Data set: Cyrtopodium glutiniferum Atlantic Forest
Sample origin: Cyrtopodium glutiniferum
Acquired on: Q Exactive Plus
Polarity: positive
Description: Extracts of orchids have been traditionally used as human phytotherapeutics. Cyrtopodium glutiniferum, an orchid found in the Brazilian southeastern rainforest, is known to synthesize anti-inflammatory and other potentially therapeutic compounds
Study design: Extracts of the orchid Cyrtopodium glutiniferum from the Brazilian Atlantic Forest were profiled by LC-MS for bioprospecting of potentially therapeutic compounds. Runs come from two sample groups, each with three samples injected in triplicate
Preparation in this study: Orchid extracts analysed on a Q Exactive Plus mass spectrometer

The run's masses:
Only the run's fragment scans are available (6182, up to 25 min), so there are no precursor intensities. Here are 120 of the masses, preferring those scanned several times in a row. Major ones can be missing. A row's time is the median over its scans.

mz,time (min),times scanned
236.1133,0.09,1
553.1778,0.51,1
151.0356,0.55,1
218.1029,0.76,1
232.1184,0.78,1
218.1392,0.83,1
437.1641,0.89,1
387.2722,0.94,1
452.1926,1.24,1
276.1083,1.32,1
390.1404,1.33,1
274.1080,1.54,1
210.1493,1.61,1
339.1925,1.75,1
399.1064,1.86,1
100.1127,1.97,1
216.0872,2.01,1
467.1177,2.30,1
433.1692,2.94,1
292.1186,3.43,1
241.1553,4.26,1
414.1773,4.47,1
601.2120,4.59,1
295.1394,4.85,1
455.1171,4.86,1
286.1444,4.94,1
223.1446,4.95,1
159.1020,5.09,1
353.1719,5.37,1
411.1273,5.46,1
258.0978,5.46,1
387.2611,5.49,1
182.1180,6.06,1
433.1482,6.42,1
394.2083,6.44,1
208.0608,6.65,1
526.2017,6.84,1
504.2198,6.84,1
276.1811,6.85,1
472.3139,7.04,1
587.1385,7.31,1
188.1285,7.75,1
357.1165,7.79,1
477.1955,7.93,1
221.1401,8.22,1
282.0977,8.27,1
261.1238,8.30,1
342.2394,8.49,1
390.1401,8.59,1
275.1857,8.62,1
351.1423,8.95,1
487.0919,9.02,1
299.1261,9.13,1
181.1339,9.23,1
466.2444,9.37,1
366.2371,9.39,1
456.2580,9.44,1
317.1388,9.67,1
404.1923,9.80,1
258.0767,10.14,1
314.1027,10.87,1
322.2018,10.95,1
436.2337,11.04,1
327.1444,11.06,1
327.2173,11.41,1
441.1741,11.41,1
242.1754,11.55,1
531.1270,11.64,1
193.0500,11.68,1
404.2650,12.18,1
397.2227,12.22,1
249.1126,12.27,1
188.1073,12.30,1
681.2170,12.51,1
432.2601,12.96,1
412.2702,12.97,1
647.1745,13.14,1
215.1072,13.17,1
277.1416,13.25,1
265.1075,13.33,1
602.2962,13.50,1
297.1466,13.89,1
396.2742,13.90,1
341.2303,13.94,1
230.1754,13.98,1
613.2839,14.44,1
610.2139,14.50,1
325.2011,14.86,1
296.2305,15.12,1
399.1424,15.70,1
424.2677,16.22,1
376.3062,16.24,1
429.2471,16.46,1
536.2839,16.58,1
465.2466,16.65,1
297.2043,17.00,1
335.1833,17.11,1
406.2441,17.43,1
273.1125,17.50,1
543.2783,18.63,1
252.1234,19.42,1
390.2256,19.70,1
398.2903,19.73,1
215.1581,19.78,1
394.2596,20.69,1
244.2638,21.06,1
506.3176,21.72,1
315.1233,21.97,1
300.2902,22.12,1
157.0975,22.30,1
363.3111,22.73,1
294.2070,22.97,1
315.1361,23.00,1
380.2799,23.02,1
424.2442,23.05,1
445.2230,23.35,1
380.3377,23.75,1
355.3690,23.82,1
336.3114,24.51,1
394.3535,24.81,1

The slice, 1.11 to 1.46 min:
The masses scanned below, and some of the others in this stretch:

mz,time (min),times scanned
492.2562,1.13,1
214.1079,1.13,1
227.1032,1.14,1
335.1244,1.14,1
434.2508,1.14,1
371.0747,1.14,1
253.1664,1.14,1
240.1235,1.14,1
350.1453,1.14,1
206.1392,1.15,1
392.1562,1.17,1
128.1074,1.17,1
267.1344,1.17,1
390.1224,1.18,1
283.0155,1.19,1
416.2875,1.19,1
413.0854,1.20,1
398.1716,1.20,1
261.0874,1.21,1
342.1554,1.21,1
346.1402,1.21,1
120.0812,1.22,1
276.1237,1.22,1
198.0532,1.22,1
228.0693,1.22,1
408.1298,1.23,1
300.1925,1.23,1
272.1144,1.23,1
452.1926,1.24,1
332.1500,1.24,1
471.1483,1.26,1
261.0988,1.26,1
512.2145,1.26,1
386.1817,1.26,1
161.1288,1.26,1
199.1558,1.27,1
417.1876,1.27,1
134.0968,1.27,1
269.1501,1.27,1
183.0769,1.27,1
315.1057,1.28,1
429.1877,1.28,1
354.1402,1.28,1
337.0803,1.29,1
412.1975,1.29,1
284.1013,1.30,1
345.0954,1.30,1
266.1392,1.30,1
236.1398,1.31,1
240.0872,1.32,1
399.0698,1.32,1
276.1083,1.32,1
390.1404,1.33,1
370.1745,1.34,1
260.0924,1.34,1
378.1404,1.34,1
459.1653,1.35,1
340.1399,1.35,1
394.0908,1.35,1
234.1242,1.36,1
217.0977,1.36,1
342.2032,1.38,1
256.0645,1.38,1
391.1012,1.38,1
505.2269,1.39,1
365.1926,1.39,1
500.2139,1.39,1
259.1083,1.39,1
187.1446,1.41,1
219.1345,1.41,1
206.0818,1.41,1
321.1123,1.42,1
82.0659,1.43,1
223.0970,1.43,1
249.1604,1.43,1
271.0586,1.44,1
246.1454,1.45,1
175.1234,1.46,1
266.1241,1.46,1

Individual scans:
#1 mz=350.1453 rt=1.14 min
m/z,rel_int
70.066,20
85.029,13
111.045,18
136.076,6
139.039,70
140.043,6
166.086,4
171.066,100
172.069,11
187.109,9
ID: The ion is C14H24NO9+. Estimated probability 1.00.
Peaks: 171.066 C8H11O4+; 166.086 C9H12NO2+; 139.039 C7H7O3+; 111.045 C6H7O2+; 85.029 C4H5O2+

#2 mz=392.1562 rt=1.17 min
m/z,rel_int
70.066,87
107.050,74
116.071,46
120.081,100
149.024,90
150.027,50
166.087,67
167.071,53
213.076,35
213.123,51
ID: Fragments with one fitting formula: 120.081 C8H10N+, 116.071 C5H10NO2+, 107.050 C7H7O+, 70.066 C4H8N+. Commonly read as 120.081 (phenylalanine immonium), 70.066 (proline immonium), though other structures fit. Formula: undetermined. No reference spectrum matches.

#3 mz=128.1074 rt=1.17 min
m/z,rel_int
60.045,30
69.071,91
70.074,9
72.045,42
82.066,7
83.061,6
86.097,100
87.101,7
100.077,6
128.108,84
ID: The ion is C7H14NO+. Estimated probability 1.00.
Peaks: 128.108 C7H14NO+ (precursor); 100.077 C5H10NO+ loss of C2H4; 86.097 C5H12N+ loss of C2H2O; 82.066 C5H8N+ loss of C2H6O; 72.045 C3H6NO+ loss of C4H8; 69.071 C5H9+ loss of C2H5NO; 60.045 C2H6NO+ loss of C5H8

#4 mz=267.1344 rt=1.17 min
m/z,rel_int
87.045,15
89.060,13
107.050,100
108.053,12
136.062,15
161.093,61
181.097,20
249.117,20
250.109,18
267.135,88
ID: Ion C13H19N2O4+, likely [M+H]+ of C13H18N2O4; structure open. Estimated probability 0.95.
Peaks: 267.135 C13H19N2O4+ (precursor); 250.109 C13H16NO4+ loss of NH3; 181.097 C9H13N2O2+ loss of C4H6O2; 161.093 C6H13N2O3+; 136.062 C4H10NO4+; 107.050 C7H7O+; 89.060 C4H9O2+; 87.045 C4H7O2+

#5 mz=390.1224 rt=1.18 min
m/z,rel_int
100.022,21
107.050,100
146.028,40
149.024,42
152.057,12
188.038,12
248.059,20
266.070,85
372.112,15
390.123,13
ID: Ion C16H24NO8S+, likely [M+H]+ of C16H23NO8S; structure open. Estimated probability 0.95.
Peaks: 390.123 C16H24NO8S+ (precursor); 372.112 C16H22NO7S+ loss of H2O; 266.070 C9H16NO6S+; 248.059 C9H14NO5S+; 188.038 C7H10NO3S+; 149.024 C8H5O3+; 146.028 C5H8NO2S+; 107.050 C7H7O+; 100.022 C4H6NS+

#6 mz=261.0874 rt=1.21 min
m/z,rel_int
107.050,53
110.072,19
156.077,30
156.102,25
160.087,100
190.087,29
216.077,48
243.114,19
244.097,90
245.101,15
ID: Tentative composition C13H13N2O4+. The call may need more than this one scan.

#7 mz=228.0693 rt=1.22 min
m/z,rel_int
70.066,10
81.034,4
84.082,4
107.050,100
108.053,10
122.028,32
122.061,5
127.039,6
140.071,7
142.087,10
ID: Ion C10H14NO3S+, likely [M+H]+ of C10H13NO3S; structure open. Estimated probability 0.97.
Peaks: 142.087 C7H12NO2+ loss of C3H2OS; 140.071 C7H10NO2+ loss of C3H4OS; 127.039 C6H7O3+; 122.061 C7H8NO+; 122.028 C3H8NO2S+; 107.050 C7H7O+; 84.082 C5H10N+; 81.034 C5H5O+; 70.066 C4H8N+
Ranked candidates for C10H13NO3S [M+H]+: 2-[(2-hydroxyphenyl)methylamino]-3-sulfanylpropanoic acid, O=C(O)C(CS)NCc1ccccc1O (0.11); none of these (0.89)

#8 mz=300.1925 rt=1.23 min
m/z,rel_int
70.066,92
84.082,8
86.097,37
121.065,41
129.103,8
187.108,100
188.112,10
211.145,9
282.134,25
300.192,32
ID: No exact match. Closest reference: diprotin A, CCC(C)C(N)C(=O)N1CCCC1C(=O)NC(C(=O)O)C(C)CC ([M+H]+ 342.2387), shifted by -42.0470 (-C3H6). Likely C14H25N3O4, observed as [M+H]+. Treat the relationship as a lead only.
Peaks: 300.192 C14H26N3O4+ (precursor); 211.145 C11H19N2O2+ loss of C3H7NO2; 187.108 C8H15N2O3+; 129.103 C6H13N2O+; 86.097 C5H12N+; 84.082 C5H10N+; 70.066 C4H8N+

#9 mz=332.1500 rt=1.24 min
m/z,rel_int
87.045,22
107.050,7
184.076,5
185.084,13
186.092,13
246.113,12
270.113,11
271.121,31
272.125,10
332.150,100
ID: Mass differences fit C6H10O4 to 186.092. Formula candidates: C18H22NO5+ 0.76. The first would be C18H21NO5 as [M+H]+. Assuming C18H22NO5+: fragments: 270.113 C16H16NO3+, 246.113 C14H16NO3+, 186.092 C12H12NO+, 184.076 C12H10NO+, 107.050 C7H7O+, 87.045 C4H7O2+. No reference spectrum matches.

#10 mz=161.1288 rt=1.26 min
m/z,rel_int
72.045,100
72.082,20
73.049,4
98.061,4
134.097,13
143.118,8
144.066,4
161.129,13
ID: The ion is C7H17N2O2+. Estimated probability 1.00. Class: Organic carbonic acids and derivatives.
Peaks: 161.129 C7H17N2O2+ (precursor); 143.118 C7H15N2O+ loss of H2O; 98.061 C5H8NO+; 72.082 C4H10N+ loss of C3H7NO2; 72.045 C3H6NO+ loss of C4H11NO

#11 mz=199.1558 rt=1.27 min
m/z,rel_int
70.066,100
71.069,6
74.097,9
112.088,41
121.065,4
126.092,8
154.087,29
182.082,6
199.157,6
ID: The ion is C9H19N4O+. Estimated probability 1.00.
Peaks: 199.157 C9H19N4O+ (precursor); 126.092 C7H12NO+ loss of C2H7N3; 112.088 C5H10N3+ loss of C4H9NO; 74.097 C4H12N+; 70.066 C4H8N+

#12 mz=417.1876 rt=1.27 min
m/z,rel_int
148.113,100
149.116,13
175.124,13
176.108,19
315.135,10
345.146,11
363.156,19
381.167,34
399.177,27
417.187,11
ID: Best formula C18H28N2O9 as [M+H]+; not identified further.
Peaks: 417.187 C18H29N2O9+ (precursor); 399.177 C18H27N2O8+ loss of H2O; 381.167 C18H25N2O7+ loss of 2 H2O; 363.156 C18H23N2O6+ loss of 3 H2O; 345.146 C18H21N2O5+; 315.135 C17H19N2O4+; 176.108 C11H14NO+; 175.124 C11H15N2+; 148.113 C10H14N+

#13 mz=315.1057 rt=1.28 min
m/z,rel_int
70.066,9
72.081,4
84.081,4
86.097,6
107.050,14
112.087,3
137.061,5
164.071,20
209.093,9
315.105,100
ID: Fragments with one fitting formula: 137.061 C8H9O2+, 112.087 C5H10N3+, 107.050 C7H7O+, 86.097 C5H12N+, 84.081 C5H10N+, 72.081 C4H10N+, 70.066 C4H8N+. Commonly read as 86.097 (leucine or isoleucine immonium), 84.081 (lysine or pipecolate immonium), 70.066 (proline immonium), though other structures fit. Formula: undetermined. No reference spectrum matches.

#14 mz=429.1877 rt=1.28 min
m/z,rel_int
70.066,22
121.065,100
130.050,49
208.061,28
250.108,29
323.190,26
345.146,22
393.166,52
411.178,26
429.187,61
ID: Ion C19H29N2O9+, likely [M+H]+ of C19H28N2O9; structure open. Estimated probability 0.95.
Peaks: 429.187 C19H29N2O9+ (precursor); 411.178 C19H27N2O8+ loss of H2O; 393.166 C19H25N2O7+ loss of 2 H2O; 345.146 C18H21N2O5+; 208.061 C10H10NO4+; 130.050 C5H8NO3+; 121.065 C8H9O+; 70.066 C4H8N+

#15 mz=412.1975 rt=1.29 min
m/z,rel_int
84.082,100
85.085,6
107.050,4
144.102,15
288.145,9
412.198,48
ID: Tentative composition C20H30NO8+. Estimated probability 0.85.
Peaks: 412.198 C20H30NO8+ (precursor); 288.145 C13H22NO6+; 144.102 C7H14NO2+; 107.050 C7H7O+; 84.082 C5H10N+

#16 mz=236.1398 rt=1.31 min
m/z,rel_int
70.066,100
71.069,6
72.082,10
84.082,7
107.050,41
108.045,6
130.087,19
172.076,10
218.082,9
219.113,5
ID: The ion is C12H18N3O2+. Estimated probability 0.99.
Peaks: 219.113 C12H15N2O2+ loss of NH3; 172.076 C11H10NO+; 130.087 C6H12NO2+; 108.045 C6H6NO+; 107.050 C7H7O+; 84.082 C5H10N+; 72.082 C4H10N+; 70.066 C4H8N+

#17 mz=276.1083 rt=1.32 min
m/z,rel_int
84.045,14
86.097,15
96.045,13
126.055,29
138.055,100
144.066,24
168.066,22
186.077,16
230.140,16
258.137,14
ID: [M+H-H2O]+ of C11H19NO8; a weak lead is N-Acetylmuramic Acid, CC(=O)NC1C(O)OC(CO)C(O)C1OC(C)C(=O)O or something close to it. Estimated probability 0.69. Class: Organooxygen compounds.
Peaks: 186.077 C8H12NO4+ loss of C3H6O3; 168.066 C8H10NO3+; 144.066 C6H10NO3+; 138.055 C7H8NO2+; 126.055 C6H8NO2+; 96.045 C5H6NO+; 86.097 C5H12N+; 84.045 C4H6NO+
Ranked candidates: N-Acetylmuramic Acid, CC(=O)NC1C(O)OC(CO)C(O)C1OC(C)C(=O)O as [M+H-H2O]+ (0.34); CC(O)=NC1C2OCC(O2)C(O)C1OC(C)C(=O)O as [M+H]+ (0.17); none of these (0.49)

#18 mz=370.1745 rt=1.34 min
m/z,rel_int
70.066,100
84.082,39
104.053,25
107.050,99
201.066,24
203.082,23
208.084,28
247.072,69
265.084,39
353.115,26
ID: Fragments with one fitting formula: 107.050 C7H7O+, 84.082 C5H10N+, 70.066 C4H8N+. Commonly read as 84.082 (lysine or pipecolate immonium), 70.066 (proline immonium), though other structures fit. Formula: undetermined. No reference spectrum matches.

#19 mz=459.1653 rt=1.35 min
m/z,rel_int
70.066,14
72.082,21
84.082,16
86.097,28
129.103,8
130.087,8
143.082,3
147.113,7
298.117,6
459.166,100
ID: Fragments with one fitting formula: 147.113 C6H15N2O2+, 143.082 C6H11N2O2+, 130.087 C6H12NO2+, 129.103 C6H13N2O+, 86.097 C5H12N+, 84.082 C5H10N+, 72.082 C4H10N+, 70.066 C4H8N+. Commonly read as 86.097 (leucine or isoleucine immonium), 84.082 (lysine or pipecolate immonium), 70.066 (proline immonium), though other structures fit. Formula: undetermined. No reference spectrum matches.

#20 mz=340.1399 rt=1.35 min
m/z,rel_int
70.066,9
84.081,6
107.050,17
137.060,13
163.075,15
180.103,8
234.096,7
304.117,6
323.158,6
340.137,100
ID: Mass differences fit C8H13NO5 to 137.060. Fragments with one fitting formula: 107.050 C7H7O+, 84.081 C5H10N+. Commonly read as 84.081 (lysine or pipecolate immonium), though other structures fit. Formula: undetermined. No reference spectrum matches.

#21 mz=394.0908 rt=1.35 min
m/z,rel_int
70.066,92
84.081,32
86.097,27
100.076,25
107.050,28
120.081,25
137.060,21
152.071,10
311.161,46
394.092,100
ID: Fragments with one fitting formula: 120.081 C8H10N+, 107.050 C7H7O+, 100.076 C5H10NO+, 86.097 C5H12N+, 84.081 C5H10N+, 70.066 C4H8N+. Commonly read as 120.081 (phenylalanine immonium), 86.097 (leucine or isoleucine immonium), 84.081 (lysine or pipecolate immonium), though other structures fit. Formula: undetermined. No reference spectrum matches.

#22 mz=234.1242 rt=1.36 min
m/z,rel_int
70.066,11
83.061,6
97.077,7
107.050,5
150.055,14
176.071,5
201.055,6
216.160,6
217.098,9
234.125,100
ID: Tentative composition C12H16N3O2+. Estimated probability 0.79.
Peaks: 234.125 C12H16N3O2+ (precursor); 217.098 C12H13N2O2+ loss of NH3; 176.071 C10H10NO2+ loss of C2H6N2; 150.055 C8H8NO2+ loss of C4H8N2; 107.050 C7H7O+; 97.077 C5H9N2+; 83.061 C4H7N2+; 70.066 C4H8N+

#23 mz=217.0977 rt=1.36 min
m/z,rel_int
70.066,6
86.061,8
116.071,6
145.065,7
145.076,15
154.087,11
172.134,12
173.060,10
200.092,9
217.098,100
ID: Ion C12H13N2O2+, likely [M+H]+ of C12H12N2O2; structure open. Estimated probability 0.76.
Peaks: 217.098 C12H13N2O2+ (precursor); 173.060 C11H9O2+ loss of CH4N2; 145.076 C9H9N2+ loss of C3H4O2; 145.065 C10H9O+ loss of C2H4N2O; 86.061 C4H8NO+; 70.066 C4H8N+

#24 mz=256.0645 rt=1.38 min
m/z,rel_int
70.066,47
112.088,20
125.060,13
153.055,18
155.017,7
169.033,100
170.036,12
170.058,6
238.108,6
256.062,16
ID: Ion C11H14NO4S+, likely [M+H]+ of C11H13NO4S; structure open. Estimated probability 0.75.
Peaks: 256.062 C11H14NO4S+ (precursor); 169.033 C8H9O2S+ loss of C3H5NO2; 155.017 C7H7O2S+; 153.055 C8H9O3+; 125.060 C7H9O2+; 70.066 C4H8N+

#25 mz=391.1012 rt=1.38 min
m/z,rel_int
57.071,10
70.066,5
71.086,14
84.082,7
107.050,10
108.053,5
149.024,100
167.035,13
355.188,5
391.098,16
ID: Fragments with one fitting formula: 107.050 C7H7O+, 84.082 C5H10N+, 71.086 C5H11+. Formula: undetermined. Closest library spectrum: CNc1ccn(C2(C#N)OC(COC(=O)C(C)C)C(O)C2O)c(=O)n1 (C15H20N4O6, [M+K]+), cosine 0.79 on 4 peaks; too weak to name it.

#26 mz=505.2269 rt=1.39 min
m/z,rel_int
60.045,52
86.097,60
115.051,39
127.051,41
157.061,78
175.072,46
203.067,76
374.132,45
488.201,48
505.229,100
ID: Ion C19H33N6O10+, likely [M+H]+ of C19H32N6O10; structure open. Estimated probability 1.00.
Peaks: 505.229 C19H33N6O10+ (precursor); 488.201 C19H30N5O10+ loss of NH3; 374.132 C13H20N5O8+; 203.067 C7H11N2O5+; 175.072 C6H11N2O4+; 157.061 C6H9N2O3+; 127.051 C5H7N2O2+; 115.051 C4H7N2O2+; 86.097 C5H12N+; 60.045 C2H6NO+

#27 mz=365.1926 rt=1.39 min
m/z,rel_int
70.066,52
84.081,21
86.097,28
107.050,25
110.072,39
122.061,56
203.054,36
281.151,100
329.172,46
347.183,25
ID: Ion C15H29N2O8+, likely [M+H]+ of C15H28N2O8; structure open. Estimated probability 0.93.
Peaks: 347.183 C15H27N2O7+ loss of H2O; 329.172 C15H25N2O6+ loss of 2 H2O; 281.151 C14H21N2O4+; 122.061 C7H8NO+; 107.050 C7H7O+; 86.097 C5H12N+; 84.081 C5H10N+; 70.066 C4H8N+

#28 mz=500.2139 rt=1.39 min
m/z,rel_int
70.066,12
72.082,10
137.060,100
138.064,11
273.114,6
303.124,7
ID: Ion C23H34NO11+, likely [M+NH4]+ of C23H30O11; structure open. Estimated probability 0.95.
Peaks: 303.124 C17H19O5+; 273.114 C16H17O4+; 137.060 C8H9O2+
Ranked candidates for C23H30O11 [M+NH4]+: Hovetrichoside A, COc1cc(C(CO)C(OC2OC(CO)C(O)C(O)C2O)c2ccc(O)c(OC)c2)ccc1O (0.12); COc1cc(C(CO)C(O)c2ccc(OC3OC(CO)C(O)C(O)C3O)c(OC)c2)ccc1O (0.11); none of these (0.77)

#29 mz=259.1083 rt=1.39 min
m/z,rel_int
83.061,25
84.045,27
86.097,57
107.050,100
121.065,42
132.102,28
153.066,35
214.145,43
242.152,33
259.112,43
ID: Tentative composition C14H15N2O3+. Estimated probability 0.52.
Peaks: 259.112 C14H15N2O3+ (precursor); 153.066 C7H9N2O2+; 121.065 C8H9O+; 107.050 C7H7O+; 84.045 C4H6NO+; 83.061 C4H7N2+

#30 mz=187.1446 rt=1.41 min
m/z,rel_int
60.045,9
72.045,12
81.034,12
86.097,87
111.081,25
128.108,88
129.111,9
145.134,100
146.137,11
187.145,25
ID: Ion C9H19N2O2+, likely [M+H]+ of C9H18N2O2; structure open. Estimated probability 0.98. Class: Carboxylic acids and derivatives.
Peaks: 187.145 C9H19N2O2+ (precursor); 145.134 C7H17N2O+ loss of C2H2O; 128.108 C7H14NO+ loss of C2H5NO; 111.081 C7H11O+ loss of C2H8N2O; 86.097 C5H12N+; 81.034 C5H5O+; 72.045 C3H6NO+; 60.045 C2H6NO+

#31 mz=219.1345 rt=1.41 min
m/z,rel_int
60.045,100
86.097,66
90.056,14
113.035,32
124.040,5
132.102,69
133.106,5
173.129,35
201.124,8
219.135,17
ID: Level 2: Serylleucine | C9H18N2O4 | [M+H]+ | CC(C)CC(NC(=O)C(N)CO)C(=O)O No standard was run, so an isomer is possible.
Peaks: 219.135 C9H19N2O4+ (precursor); 201.124 C9H17N2O3+ loss of H2O; 173.129 C8H17N2O2+ loss of CH2O2; 132.102 C6H14NO2+ loss of C3H5NO2; 90.056 C3H8NO2+; 86.097 C5H12N+; 60.045 C2H6NO+

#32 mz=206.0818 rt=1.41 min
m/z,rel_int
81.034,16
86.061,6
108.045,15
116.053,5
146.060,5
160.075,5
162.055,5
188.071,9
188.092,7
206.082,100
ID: Tentative composition C11H12NO3+. Estimated probability 0.89.
Peaks: 206.082 C11H12NO3+ (precursor); 188.071 C11H10NO2+ loss of H2O; 162.055 C9H8NO2+ loss of C2H4O; 146.060 C9H8NO+ loss of C2H4O2; 108.045 C6H6NO+ loss of C5H6O2; 86.061 C4H8NO+; 81.034 C5H5O+

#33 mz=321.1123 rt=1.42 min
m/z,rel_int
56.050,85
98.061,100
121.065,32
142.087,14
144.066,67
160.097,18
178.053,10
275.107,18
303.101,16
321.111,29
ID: Ion C12H21N2O6S+, likely [M+H]+ of C12H20N2O6S; structure open. Estimated probability 0.95. Class: Carboxylic acids and derivatives.
Peaks: 321.111 C12H21N2O6S+ (precursor); 275.107 C11H19N2O4S+ loss of CH2O2; 178.053 C6H12NO3S+; 160.097 C7H14NO3+; 144.066 C6H10NO3+; 142.087 C7H12NO2+; 121.065 C8H9O+; 98.061 C5H8NO+; 56.050 C3H6N+
Ranked candidates for C12H20N2O6S [M+H]+: CC(O)=NC(CCSCCC(N=C(C)O)C(=O)O)C(=O)O (in silico) (0.14); none of these (0.86)

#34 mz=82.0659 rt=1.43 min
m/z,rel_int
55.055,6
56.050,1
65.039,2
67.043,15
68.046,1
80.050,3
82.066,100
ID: The ion is C5H8N+. Estimated probability 0.92.
Peaks: 82.066 C5H8N+ (precursor); 65.039 C5H5+ loss of NH3; 56.050 C3H6N+ loss of C2H2; 55.055 C4H7+ loss of HCN
Ranked candidates for C5H7N [M+H]+: 2-Methyl-1H-pyrrole, Cc1ccc[nH]1 (0.14); 1-Methylpyrrole, Cn1cccc1 (0.06); none of these (0.80)

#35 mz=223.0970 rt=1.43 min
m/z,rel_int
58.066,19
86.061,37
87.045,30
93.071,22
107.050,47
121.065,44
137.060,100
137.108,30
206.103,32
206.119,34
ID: Fragments with one fitting formula: 121.065 C8H9O+, 107.050 C7H7O+, 93.071 C7H9+, 87.045 C4H7O2+, 86.061 C4H8NO+. Formula: undetermined. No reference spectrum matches.

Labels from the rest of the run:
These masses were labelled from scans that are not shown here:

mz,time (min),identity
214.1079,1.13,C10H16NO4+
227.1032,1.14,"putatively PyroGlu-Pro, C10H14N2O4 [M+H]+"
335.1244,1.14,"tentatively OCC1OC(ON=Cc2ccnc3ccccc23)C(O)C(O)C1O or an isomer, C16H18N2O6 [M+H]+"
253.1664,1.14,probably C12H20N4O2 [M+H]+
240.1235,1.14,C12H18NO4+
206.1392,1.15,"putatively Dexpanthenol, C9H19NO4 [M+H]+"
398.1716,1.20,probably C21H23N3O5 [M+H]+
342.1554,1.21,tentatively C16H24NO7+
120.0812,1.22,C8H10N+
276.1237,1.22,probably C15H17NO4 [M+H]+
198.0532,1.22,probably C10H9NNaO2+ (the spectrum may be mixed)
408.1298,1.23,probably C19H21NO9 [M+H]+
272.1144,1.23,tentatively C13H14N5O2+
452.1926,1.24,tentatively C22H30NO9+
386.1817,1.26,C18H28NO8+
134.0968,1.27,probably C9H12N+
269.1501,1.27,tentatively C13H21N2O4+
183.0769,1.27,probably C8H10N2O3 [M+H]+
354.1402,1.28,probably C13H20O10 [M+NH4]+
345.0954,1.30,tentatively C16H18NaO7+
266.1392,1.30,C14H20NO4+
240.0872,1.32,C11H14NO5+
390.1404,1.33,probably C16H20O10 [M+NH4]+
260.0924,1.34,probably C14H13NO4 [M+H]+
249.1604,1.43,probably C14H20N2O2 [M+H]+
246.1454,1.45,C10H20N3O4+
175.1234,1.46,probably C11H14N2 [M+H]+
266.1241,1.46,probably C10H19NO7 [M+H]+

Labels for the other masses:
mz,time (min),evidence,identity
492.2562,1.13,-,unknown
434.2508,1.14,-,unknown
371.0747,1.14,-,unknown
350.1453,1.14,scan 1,C14H24NO9+
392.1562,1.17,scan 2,unknown
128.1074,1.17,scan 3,C7H14NO+
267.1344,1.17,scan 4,probably C13H18N2O4 [M+H]+
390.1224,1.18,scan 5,probably C16H23NO8S [M+H]+
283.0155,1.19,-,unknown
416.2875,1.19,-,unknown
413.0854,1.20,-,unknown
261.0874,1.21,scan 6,tentatively C13H13N2O4+
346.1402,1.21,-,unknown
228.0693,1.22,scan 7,probably C10H13NO3S [M+H]+
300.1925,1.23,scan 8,probably C14H25N3O4 [M+H]+
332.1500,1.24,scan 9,unknown
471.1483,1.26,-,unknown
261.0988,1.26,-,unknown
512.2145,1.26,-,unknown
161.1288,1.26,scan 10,C7H17N2O2+
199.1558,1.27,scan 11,C9H19N4O+
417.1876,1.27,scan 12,probably C18H28N2O9 [M+H]+
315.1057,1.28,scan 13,unknown
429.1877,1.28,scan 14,probably C19H28N2O9 [M+H]+
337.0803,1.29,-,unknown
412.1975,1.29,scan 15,tentatively C20H30NO8+
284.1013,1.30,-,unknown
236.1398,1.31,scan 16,C12H18N3O2+
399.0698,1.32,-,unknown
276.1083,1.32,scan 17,"tentatively N-Acetylmuramic Acid or an isomer, C11H19NO8 [M+H-H2O]+"
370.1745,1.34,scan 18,unknown
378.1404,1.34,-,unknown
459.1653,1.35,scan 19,unknown
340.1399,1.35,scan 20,unknown
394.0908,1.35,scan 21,unknown
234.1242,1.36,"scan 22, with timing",probably [M+NH4]+ of the molecule that gives 217.0977 (C12H12N2O2)
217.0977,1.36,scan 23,probably C12H12N2O2 [M+H]+
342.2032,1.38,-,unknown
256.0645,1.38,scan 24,probably C11H13NO4S [M+H]+
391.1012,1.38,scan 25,unknown
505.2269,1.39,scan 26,probably C19H32N6O10 [M+H]+
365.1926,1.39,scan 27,probably C15H28N2O8 [M+H]+
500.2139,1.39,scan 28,probably C23H30O11 [M+NH4]+
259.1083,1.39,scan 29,tentatively C14H15N2O3+
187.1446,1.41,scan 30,probably C9H18N2O2 [M+H]+
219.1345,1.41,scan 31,"putatively Serylleucine or an isomer, C9H18N2O4 [M+H]+"
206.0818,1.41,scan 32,tentatively C11H12NO3+
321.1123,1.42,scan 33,probably C12H20N2O6S [M+H]+
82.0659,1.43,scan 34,C5H8N+
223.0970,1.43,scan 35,unknown
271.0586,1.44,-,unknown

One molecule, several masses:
- At 1.36 min, 2 masses probably come from one molecule, C12H12N2O2: 217.0977 [M+H]+ and 234.1242 [M+NH4]+.